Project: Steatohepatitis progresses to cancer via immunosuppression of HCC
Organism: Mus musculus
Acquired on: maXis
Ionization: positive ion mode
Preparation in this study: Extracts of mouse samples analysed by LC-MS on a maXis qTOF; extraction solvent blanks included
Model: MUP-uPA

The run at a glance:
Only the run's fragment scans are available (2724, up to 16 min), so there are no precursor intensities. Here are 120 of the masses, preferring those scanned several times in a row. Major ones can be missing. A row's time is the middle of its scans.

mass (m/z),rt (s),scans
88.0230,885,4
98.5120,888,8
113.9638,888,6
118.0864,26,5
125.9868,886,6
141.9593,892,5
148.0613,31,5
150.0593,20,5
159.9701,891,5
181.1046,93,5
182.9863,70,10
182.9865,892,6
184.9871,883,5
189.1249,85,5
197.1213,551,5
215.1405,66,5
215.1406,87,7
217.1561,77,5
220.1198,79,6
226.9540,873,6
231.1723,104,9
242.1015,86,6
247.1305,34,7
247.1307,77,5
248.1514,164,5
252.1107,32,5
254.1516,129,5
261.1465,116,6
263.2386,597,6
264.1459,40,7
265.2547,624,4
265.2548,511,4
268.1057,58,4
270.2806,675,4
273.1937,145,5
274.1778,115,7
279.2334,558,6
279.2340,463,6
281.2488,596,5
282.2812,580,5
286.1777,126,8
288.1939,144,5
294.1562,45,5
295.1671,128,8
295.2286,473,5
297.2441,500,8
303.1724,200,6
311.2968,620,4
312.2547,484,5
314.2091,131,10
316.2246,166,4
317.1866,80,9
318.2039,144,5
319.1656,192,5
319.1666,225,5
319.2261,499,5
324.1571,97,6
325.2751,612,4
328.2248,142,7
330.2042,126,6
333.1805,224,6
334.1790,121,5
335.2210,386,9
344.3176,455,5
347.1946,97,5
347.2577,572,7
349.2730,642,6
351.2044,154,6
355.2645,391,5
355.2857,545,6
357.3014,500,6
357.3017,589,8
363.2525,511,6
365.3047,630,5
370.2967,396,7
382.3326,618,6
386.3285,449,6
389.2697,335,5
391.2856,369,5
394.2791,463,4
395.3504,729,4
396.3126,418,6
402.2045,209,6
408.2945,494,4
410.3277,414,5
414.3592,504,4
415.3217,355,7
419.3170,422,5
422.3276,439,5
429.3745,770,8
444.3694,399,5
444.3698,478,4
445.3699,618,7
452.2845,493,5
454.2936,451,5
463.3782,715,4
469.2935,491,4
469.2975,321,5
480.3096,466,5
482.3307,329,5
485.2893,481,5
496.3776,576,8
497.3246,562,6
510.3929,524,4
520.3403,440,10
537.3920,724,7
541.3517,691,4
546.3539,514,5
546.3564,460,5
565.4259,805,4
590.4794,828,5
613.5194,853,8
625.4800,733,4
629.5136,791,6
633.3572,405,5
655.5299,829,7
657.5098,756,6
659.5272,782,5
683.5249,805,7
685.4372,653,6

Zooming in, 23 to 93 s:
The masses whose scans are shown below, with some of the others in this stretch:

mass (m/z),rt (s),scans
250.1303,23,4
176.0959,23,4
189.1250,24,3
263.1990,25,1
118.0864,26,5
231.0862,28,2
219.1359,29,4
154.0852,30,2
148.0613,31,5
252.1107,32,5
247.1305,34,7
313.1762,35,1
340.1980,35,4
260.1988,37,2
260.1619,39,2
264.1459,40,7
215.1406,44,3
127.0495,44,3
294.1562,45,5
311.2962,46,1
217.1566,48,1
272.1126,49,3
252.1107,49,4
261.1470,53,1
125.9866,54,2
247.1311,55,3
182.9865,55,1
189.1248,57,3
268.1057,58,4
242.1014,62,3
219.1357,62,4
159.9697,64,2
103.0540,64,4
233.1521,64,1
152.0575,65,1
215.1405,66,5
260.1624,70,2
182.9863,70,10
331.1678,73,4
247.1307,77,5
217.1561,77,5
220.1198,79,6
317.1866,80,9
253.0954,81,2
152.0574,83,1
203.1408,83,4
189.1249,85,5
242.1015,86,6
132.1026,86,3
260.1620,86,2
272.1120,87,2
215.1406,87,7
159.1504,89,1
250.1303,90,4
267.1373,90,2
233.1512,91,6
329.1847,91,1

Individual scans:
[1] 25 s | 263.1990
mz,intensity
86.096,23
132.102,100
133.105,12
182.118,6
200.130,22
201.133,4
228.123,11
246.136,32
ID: Ion formula C12H27N2O4+; adduct and structure open. Confidence 1.00. Likely class: Carboxylic acids and derivatives.
Fragment ions: 86.096 = C5H12N+; 132.102 = C6H14NO2+; 182.118 = C10H16NO2+; 200.130 = C10H18NO3+

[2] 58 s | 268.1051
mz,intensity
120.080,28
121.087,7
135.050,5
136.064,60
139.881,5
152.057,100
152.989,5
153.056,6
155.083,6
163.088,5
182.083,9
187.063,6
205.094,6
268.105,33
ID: Ion C10H14N5O4+, likely [M+H]+ of C10H13N5O4; structure open. Confidence 1.00.
Possible structures for C10H13N5O4 [M+H]+ (probability): 0.18 2'-Deoxyguanosine, N=c1nc(O)c2ncn(C3CC(O)C(CO)O3)c2[nH]1; 0.06 Nc1nc(=O)c2ncn(C3OC(CO)CC3O)c2[nH]1; 0.03 N=c1c2ncn(C3OC(CO)CC3O)c2ncn1O; 0.03 Nc1ncnc2c1N=C[N+]2([O-])C1CC(O)C(CO)O1; 0.70 something else
Fragment ions: 120.080 = C8H10N+; 152.057 = C5H6N5O+; 155.083 = C7H11N2O2+; 163.088 = C9H11N2O+; 187.063 = C9H7N4O+; 268.105 = precursor

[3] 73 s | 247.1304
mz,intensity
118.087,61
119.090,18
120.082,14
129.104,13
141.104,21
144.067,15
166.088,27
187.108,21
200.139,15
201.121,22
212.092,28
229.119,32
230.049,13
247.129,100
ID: Ion C10H19N2O5+, likely [M+H]+ of C10H18N2O5; structure open. Confidence 0.92. Likely class: Carboxylic acids and derivatives.
Possible structures for C10H18N2O5 [M+H]+ (probability): 0.14 gamma-glutamylvaline, CC(C)C(NC(=O)CCC(N)C(=O)O)C(=O)O; 0.86 something else
Fragment ions: 118.087 = C5H12NO2+; 120.082 = C8H10N+; 129.104 = C6H13N2O+; 141.104 = C7H13N2O+; 144.067 = C6H10NO3+; 166.088 = C9H12NO2+; 187.108 = C8H15N2O3+; 212.092 = C10H14NO4+; 229.119 = C10H17N2O4+; 247.129 = precursor

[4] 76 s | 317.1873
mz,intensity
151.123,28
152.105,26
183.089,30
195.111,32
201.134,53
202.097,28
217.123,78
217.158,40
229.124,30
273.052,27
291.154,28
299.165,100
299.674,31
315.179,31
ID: Ion formula probably C13H25N4O5+. This scan alone may not settle the call.

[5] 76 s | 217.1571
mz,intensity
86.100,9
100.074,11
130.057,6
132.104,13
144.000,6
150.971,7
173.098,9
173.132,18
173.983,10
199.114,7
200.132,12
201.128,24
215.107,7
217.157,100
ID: Ion formula probably C10H21N2O3+. This scan alone may not settle the call.

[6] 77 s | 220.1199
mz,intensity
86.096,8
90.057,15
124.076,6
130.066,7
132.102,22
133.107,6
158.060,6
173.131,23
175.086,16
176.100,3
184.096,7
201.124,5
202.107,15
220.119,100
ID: Ion formula probably C9H18NO5+.

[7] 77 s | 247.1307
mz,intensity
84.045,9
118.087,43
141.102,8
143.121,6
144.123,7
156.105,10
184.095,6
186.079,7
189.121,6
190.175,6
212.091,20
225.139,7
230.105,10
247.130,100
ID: Ion formula C10H19N2O5+; adduct and structure open. This scan alone may not settle the call.

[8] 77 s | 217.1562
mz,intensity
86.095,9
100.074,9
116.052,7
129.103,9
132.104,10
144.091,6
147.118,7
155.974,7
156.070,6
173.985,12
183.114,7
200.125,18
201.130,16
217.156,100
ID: Ion formula probably C10H21N2O3+. This scan alone may not settle the call.

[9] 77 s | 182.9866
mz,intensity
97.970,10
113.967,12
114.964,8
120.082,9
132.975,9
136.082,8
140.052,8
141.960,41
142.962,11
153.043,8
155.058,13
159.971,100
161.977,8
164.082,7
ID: Reads as inorganic or metal-containing ion. This scan alone may not settle the call. Confidence 0.78.

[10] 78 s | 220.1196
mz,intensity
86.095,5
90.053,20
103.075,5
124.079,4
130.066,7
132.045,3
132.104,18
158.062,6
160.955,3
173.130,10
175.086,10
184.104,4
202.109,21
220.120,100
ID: Ion formula probably C9H18NO5+.

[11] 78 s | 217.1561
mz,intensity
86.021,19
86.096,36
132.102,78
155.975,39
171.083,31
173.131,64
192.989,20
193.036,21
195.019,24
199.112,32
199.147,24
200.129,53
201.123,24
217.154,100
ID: Ion formula probably C10H21N2O3+.

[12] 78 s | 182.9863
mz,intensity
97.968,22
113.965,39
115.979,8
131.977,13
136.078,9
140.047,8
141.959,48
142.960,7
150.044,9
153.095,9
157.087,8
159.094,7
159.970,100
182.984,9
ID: Reads as inorganic or metal-containing ion. Confidence 0.80.

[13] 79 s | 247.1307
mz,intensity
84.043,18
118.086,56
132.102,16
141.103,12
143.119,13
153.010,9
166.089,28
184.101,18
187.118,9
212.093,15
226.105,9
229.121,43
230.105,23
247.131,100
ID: Ion C10H19N2O5+, likely [M+H]+ of C10H18N2O5; structure open. Confidence 0.74. Likely class: Carboxylic acids and derivatives.
Possible structures for C10H18N2O5 [M+H]+ (probability): 0.39 gamma-glutamylvaline, CC(C)C(NC(=O)CCC(N)C(=O)O)C(=O)O; 0.15 2-amino-5-[[(1S)-1-carboxybutyl]amino]-5-oxopentanoic acid, CCCC(NC(=O)CCC(N)C(=O)O)C(=O)O; 0.03 4-amino-5-(3-carboxybutylamino)-5-oxopentanoic acid, CC(CCNC(=O)C(N)CCC(=O)O)C(=O)O; 0.43 something else
Fragment ions: 118.086 = C5H12NO2+; 132.102 = C6H14NO2+; 141.103 = C7H13N2O+; 143.119 = C7H15N2O+; 212.093 = C10H14NO4+; 229.121 = C10H17N2O4+; 230.105 = C10H16NO5+; 247.131 = precursor

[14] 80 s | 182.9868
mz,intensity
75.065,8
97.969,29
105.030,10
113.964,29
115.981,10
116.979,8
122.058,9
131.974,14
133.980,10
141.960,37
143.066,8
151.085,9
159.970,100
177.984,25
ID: Reads as inorganic or metal-containing ion. Confidence 0.80.

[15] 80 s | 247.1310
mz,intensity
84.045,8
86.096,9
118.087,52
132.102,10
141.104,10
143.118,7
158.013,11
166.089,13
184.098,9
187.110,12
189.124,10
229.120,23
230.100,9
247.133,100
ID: Losses from the precursor: H2O to 229.120, C2H4O2 to 187.110, C5H7NO3 to 118.087. Candidate ion formulas, none certain: C10H19N2O5+ 0.82. If right, neutral C10H18N2O5, [M+H]+. Under C10H19N2O5+: fragments: 229.120 C10H17N2O4+, 189.124 C8H17N2O3+, 187.110 C8H15N2O3+, 184.098 C9H14NO3+, 166.089 C9H12NO2+, 143.118 C7H15N2O+, 141.104 C7H13N2O+, 132.102 C6H14NO2+, 118.087 C5H12NO2+, 86.096 C5H12N+, 84.045 C4H6NO+.

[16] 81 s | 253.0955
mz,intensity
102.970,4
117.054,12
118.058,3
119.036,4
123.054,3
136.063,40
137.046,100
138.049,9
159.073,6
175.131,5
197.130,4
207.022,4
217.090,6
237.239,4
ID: Ion C10H13N4O4+, likely [M+H]+ of C10H12N4O4; structure open. This scan alone may not settle the call. Confidence 0.92.
Possible structures for C10H12N4O4 [M+H]+ (probability): 0.14 Deoxyinosine, O=c1[nH]cnc2c1ncn2C1CC(O)C(CO)O1; 0.86 something else
Fragment ions: 117.054 = C5H9O3+; 136.063 = C4H10NO4+; 137.046 = C5H5N4O+

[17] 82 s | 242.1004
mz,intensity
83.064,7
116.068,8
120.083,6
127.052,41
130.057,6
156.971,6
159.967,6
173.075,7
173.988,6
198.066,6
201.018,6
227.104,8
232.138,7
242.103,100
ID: Ion formula probably C9H17NNaO5+. Another ion of the same compound would help confirm this.

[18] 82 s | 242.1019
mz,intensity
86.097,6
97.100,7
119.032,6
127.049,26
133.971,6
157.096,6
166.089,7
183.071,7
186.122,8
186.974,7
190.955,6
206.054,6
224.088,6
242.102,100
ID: Ion formula probably C11H16NO5+. This scan alone may not settle the call.

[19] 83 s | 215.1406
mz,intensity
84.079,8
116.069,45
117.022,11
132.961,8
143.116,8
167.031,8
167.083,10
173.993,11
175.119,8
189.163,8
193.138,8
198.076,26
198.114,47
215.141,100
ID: Ion formula C10H19N2O3+; adduct and structure open. This scan alone may not settle the call.

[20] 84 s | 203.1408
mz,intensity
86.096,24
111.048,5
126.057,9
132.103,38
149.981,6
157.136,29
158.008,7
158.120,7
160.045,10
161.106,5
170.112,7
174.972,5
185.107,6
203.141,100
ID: Ion C9H19N2O3+, likely [M+H]+ of C9H18N2O3; structure open.

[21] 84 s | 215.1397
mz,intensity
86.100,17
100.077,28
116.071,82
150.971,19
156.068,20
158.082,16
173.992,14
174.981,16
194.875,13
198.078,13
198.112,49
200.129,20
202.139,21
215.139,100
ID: Ion formula probably C10H19N2O3+. Confidence 0.57.
Fragment ions: 100.077 = C5H10NO+; 116.071 = C5H10NO2+; 156.068 = C7H10NO3+; 158.082 = C7H12NO3+; 198.112 = C10H16NO3+; 215.139 = precursor

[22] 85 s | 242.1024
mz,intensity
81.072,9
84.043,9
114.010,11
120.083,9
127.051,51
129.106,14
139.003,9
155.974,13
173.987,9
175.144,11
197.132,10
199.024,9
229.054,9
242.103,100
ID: Ion formula probably C11H16NO5+. This scan alone may not settle the call.

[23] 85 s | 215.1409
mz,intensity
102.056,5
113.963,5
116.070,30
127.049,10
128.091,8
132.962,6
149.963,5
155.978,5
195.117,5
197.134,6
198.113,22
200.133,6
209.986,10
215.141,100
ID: Ion formula probably C10H19N2O3+.

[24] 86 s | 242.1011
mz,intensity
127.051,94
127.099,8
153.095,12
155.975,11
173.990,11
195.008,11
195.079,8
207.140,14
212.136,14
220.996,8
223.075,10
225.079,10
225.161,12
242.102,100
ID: Ion formula probably C11H16NO5+. This scan alone may not settle the call. Some main peaks are unassigned, so the spectrum may be mixed.

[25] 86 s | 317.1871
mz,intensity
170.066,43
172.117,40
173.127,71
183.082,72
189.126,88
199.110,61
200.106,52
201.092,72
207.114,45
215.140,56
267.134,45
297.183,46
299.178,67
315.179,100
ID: Losses from the precursor: H2O to 299.178.

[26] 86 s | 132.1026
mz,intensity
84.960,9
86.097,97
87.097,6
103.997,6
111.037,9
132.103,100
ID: [M+H]+ of C6H13NO2; a weak lead is Leucine, CC(C)CC(N)C(=O)O or something close to it. Confidence 0.57. Likely class: Carboxylic acids and derivatives. This scan alone may not settle the call.
Fragment ions: 86.097 = C5H12N+; 132.103 = precursor

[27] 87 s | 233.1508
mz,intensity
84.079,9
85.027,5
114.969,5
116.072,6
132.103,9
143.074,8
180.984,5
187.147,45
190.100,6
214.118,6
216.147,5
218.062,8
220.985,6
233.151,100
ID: Ion C10H21N2O4+, likely [M+H]+ of C10H20N2O4; structure open. Confidence 0.78. Likely class: Carboxylic acids and derivatives.
Fragment ions: 84.079 = C5H10N+; 85.027 = C4H5O2+; 116.072 = C5H10NO2+; 132.103 = C6H14NO2+; 187.147 = C9H19N2O2+; 233.151 = precursor

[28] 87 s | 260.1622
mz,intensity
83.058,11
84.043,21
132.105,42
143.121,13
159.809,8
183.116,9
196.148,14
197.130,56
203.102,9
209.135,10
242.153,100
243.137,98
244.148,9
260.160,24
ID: Ion formula C11H22N3O4+; adduct and structure open. This scan alone may not settle the call. Confidence 0.92.
Possible structures (probability): 0.10 Pyroglutamylleucine, CC(C)CC(NC(=O)C1CCC(=O)N1)C(=O)O as [M+NH4]+; 0.04 CC(C)CC(NC(=O)CCC(N)C(N)=O)C(=O)O as [M+H]+ (in silico); 0.03 Gln-Leu, CC(C)CC(NC(=O)C(N)CCC(N)=O)C(=O)O as [M+H]+; 0.83 something else
Fragment ions: 197.130 = C10H17N2O2+; 203.102 = C8H15N2O4+; 242.153 = C11H20N3O3+; 243.137 = C11H19N2O4+; 260.160 = precursor

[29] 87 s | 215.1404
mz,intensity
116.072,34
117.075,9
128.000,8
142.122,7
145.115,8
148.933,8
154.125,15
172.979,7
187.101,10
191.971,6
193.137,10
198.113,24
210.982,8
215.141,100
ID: Ion formula probably C10H19N2O3+.

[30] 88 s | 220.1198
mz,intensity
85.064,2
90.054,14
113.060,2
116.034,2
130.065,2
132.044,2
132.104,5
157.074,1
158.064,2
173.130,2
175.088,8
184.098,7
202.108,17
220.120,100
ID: [M+H]+ of C9H17NO5; best candidate, uncertain: pantothenic acid, CC(C)(CO)C(O)C(=O)NCCC(=O)O. Confidence 0.56.
Possible structures for C9H17NO5 [M+H]+ (probability): 0.56 pantothenic acid, CC(C)(CO)C(O)C(=O)NCCC(=O)O; 0.05 2-[(2,4-dihydroxy-3,3-dimethylbutanoyl)amino]propanoic acid, CC(NC(=O)C(O)C(C)(C)CO)C(=O)O; 0.39 something else
Fragment ions: 85.064 = C5H9O+; 90.054 = C3H8NO2+; 113.060 = C6H9O2+; 116.034 = C4H6NO3+; 130.065 = C9H8N+; 132.044 = C8H6NO+; 132.104 = C6H14NO2+; 184.098 = C9H14NO3+; 202.108 = C9H16NO4+; 220.120 = precursor

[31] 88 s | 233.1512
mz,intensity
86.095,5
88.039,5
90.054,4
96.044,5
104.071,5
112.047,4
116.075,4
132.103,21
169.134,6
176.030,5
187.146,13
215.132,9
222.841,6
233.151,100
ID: Ion C10H21N2O4+, likely [M+H]+ of C10H20N2O4; structure open. Confidence 0.73. Likely class: Carboxylic acids and derivatives.
Possible structures for C10H20N2O4 [M+H]+ (probability): 0.14 Threonylleucine, CC(C)CC(NC(=O)C(N)C(C)O)C(=O)O; 0.05 2-[(3-amino-2-hydroxybutanoyl)amino]-4-methylpentanoic acid, CC(C)CC(NC(=O)C(O)C(C)N)C(=O)O; 0.03 Thr-Ile, CCC(C)C(NC(=O)C(N)C(C)O)C(=O)O; 0.78 something else
Fragment ions: 86.095 = C5H12N+; 88.039 = C3H6NO2+; 90.054 = C3H8NO2+; 96.044 = C5H6NO+; 104.071 = C4H10NO2+; 132.103 = C6H14NO2+; 169.134 = C9H17N2O+; 187.146 = C9H19N2O2+; 233.151 = precursor

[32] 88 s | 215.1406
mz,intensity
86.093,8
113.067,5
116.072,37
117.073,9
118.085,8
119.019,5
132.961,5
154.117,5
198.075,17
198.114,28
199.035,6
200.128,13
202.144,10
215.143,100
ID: Losses from the precursor: NH3 to 198.114. Fragments with one fitting formula: 116.072 C5H10NO2+.

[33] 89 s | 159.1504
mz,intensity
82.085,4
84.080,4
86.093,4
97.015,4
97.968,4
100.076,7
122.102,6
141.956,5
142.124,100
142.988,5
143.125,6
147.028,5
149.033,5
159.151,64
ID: Ion C8H19N2O+, likely [M+H]+ of C8H18N2O; structure open. Confidence 0.94.
Fragment ions: 84.080 = C5H10N+; 100.076 = C5H10NO+; 142.124 = C8H16NO+; 159.151 = precursor

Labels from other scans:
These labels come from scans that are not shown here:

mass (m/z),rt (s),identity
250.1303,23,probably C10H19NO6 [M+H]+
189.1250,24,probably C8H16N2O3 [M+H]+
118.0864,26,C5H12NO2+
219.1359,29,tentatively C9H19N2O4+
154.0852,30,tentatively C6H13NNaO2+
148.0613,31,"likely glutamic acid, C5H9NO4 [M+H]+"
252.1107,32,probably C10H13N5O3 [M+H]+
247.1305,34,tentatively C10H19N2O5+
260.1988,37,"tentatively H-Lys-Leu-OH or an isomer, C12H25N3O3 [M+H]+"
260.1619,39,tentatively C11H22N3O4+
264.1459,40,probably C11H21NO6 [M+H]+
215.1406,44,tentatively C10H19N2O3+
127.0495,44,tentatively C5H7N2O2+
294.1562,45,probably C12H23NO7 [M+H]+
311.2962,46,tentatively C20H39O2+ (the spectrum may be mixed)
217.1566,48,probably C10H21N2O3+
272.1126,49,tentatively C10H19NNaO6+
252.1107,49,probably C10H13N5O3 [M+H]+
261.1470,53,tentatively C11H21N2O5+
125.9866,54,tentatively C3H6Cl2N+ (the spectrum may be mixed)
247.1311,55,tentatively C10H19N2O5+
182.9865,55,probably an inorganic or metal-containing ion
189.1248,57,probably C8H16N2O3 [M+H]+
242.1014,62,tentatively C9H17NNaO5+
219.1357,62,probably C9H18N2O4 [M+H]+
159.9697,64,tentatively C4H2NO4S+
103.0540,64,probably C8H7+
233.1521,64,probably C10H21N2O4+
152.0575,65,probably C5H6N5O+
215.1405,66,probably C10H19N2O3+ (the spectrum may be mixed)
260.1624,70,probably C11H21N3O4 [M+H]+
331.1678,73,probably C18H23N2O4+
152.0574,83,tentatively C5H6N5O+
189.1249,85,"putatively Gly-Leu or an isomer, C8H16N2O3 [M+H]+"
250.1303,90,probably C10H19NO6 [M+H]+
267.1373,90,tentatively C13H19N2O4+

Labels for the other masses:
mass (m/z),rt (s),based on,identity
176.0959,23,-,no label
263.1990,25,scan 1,C12H27N2O4+
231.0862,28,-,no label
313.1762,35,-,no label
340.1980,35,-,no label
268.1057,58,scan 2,probably C10H13N5O4 [M+H]+
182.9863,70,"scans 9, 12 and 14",probably an inorganic or metal-containing ion
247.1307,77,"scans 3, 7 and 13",probably C10H18N2O5 [M+H]+
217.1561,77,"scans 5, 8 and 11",tentatively C10H21N2O3+
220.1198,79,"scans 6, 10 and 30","tentatively pantothenic acid, C9H17NO5 [M+H]+"
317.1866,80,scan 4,tentatively C13H25N4O5+
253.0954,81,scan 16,probably C10H12N4O4 [M+H]+
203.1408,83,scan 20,probably C9H18N2O3 [M+H]+
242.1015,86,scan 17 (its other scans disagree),tentatively C9H17NNaO5+
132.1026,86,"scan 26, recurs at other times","tentatively Leucine or an isomer, C6H13NO2 [M+H]+ (perhaps background, or a peak's tail)"
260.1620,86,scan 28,probably C11H22N3O4+
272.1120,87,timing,probably [M+Na]+ of the molecule that gives 250.1303 (C10H19NO6)
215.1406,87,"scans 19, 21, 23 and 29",probably C10H19N2O3+
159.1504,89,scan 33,probably C8H18N2O [M+H]+
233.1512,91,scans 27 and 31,probably C10H20N2O4 [M+H]+
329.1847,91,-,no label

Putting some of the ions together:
- At 90 s, 2 masses probably come from one molecule, C10H19NO6: 250.1303 [M+H]+ and 272.1120 [M+Na]+.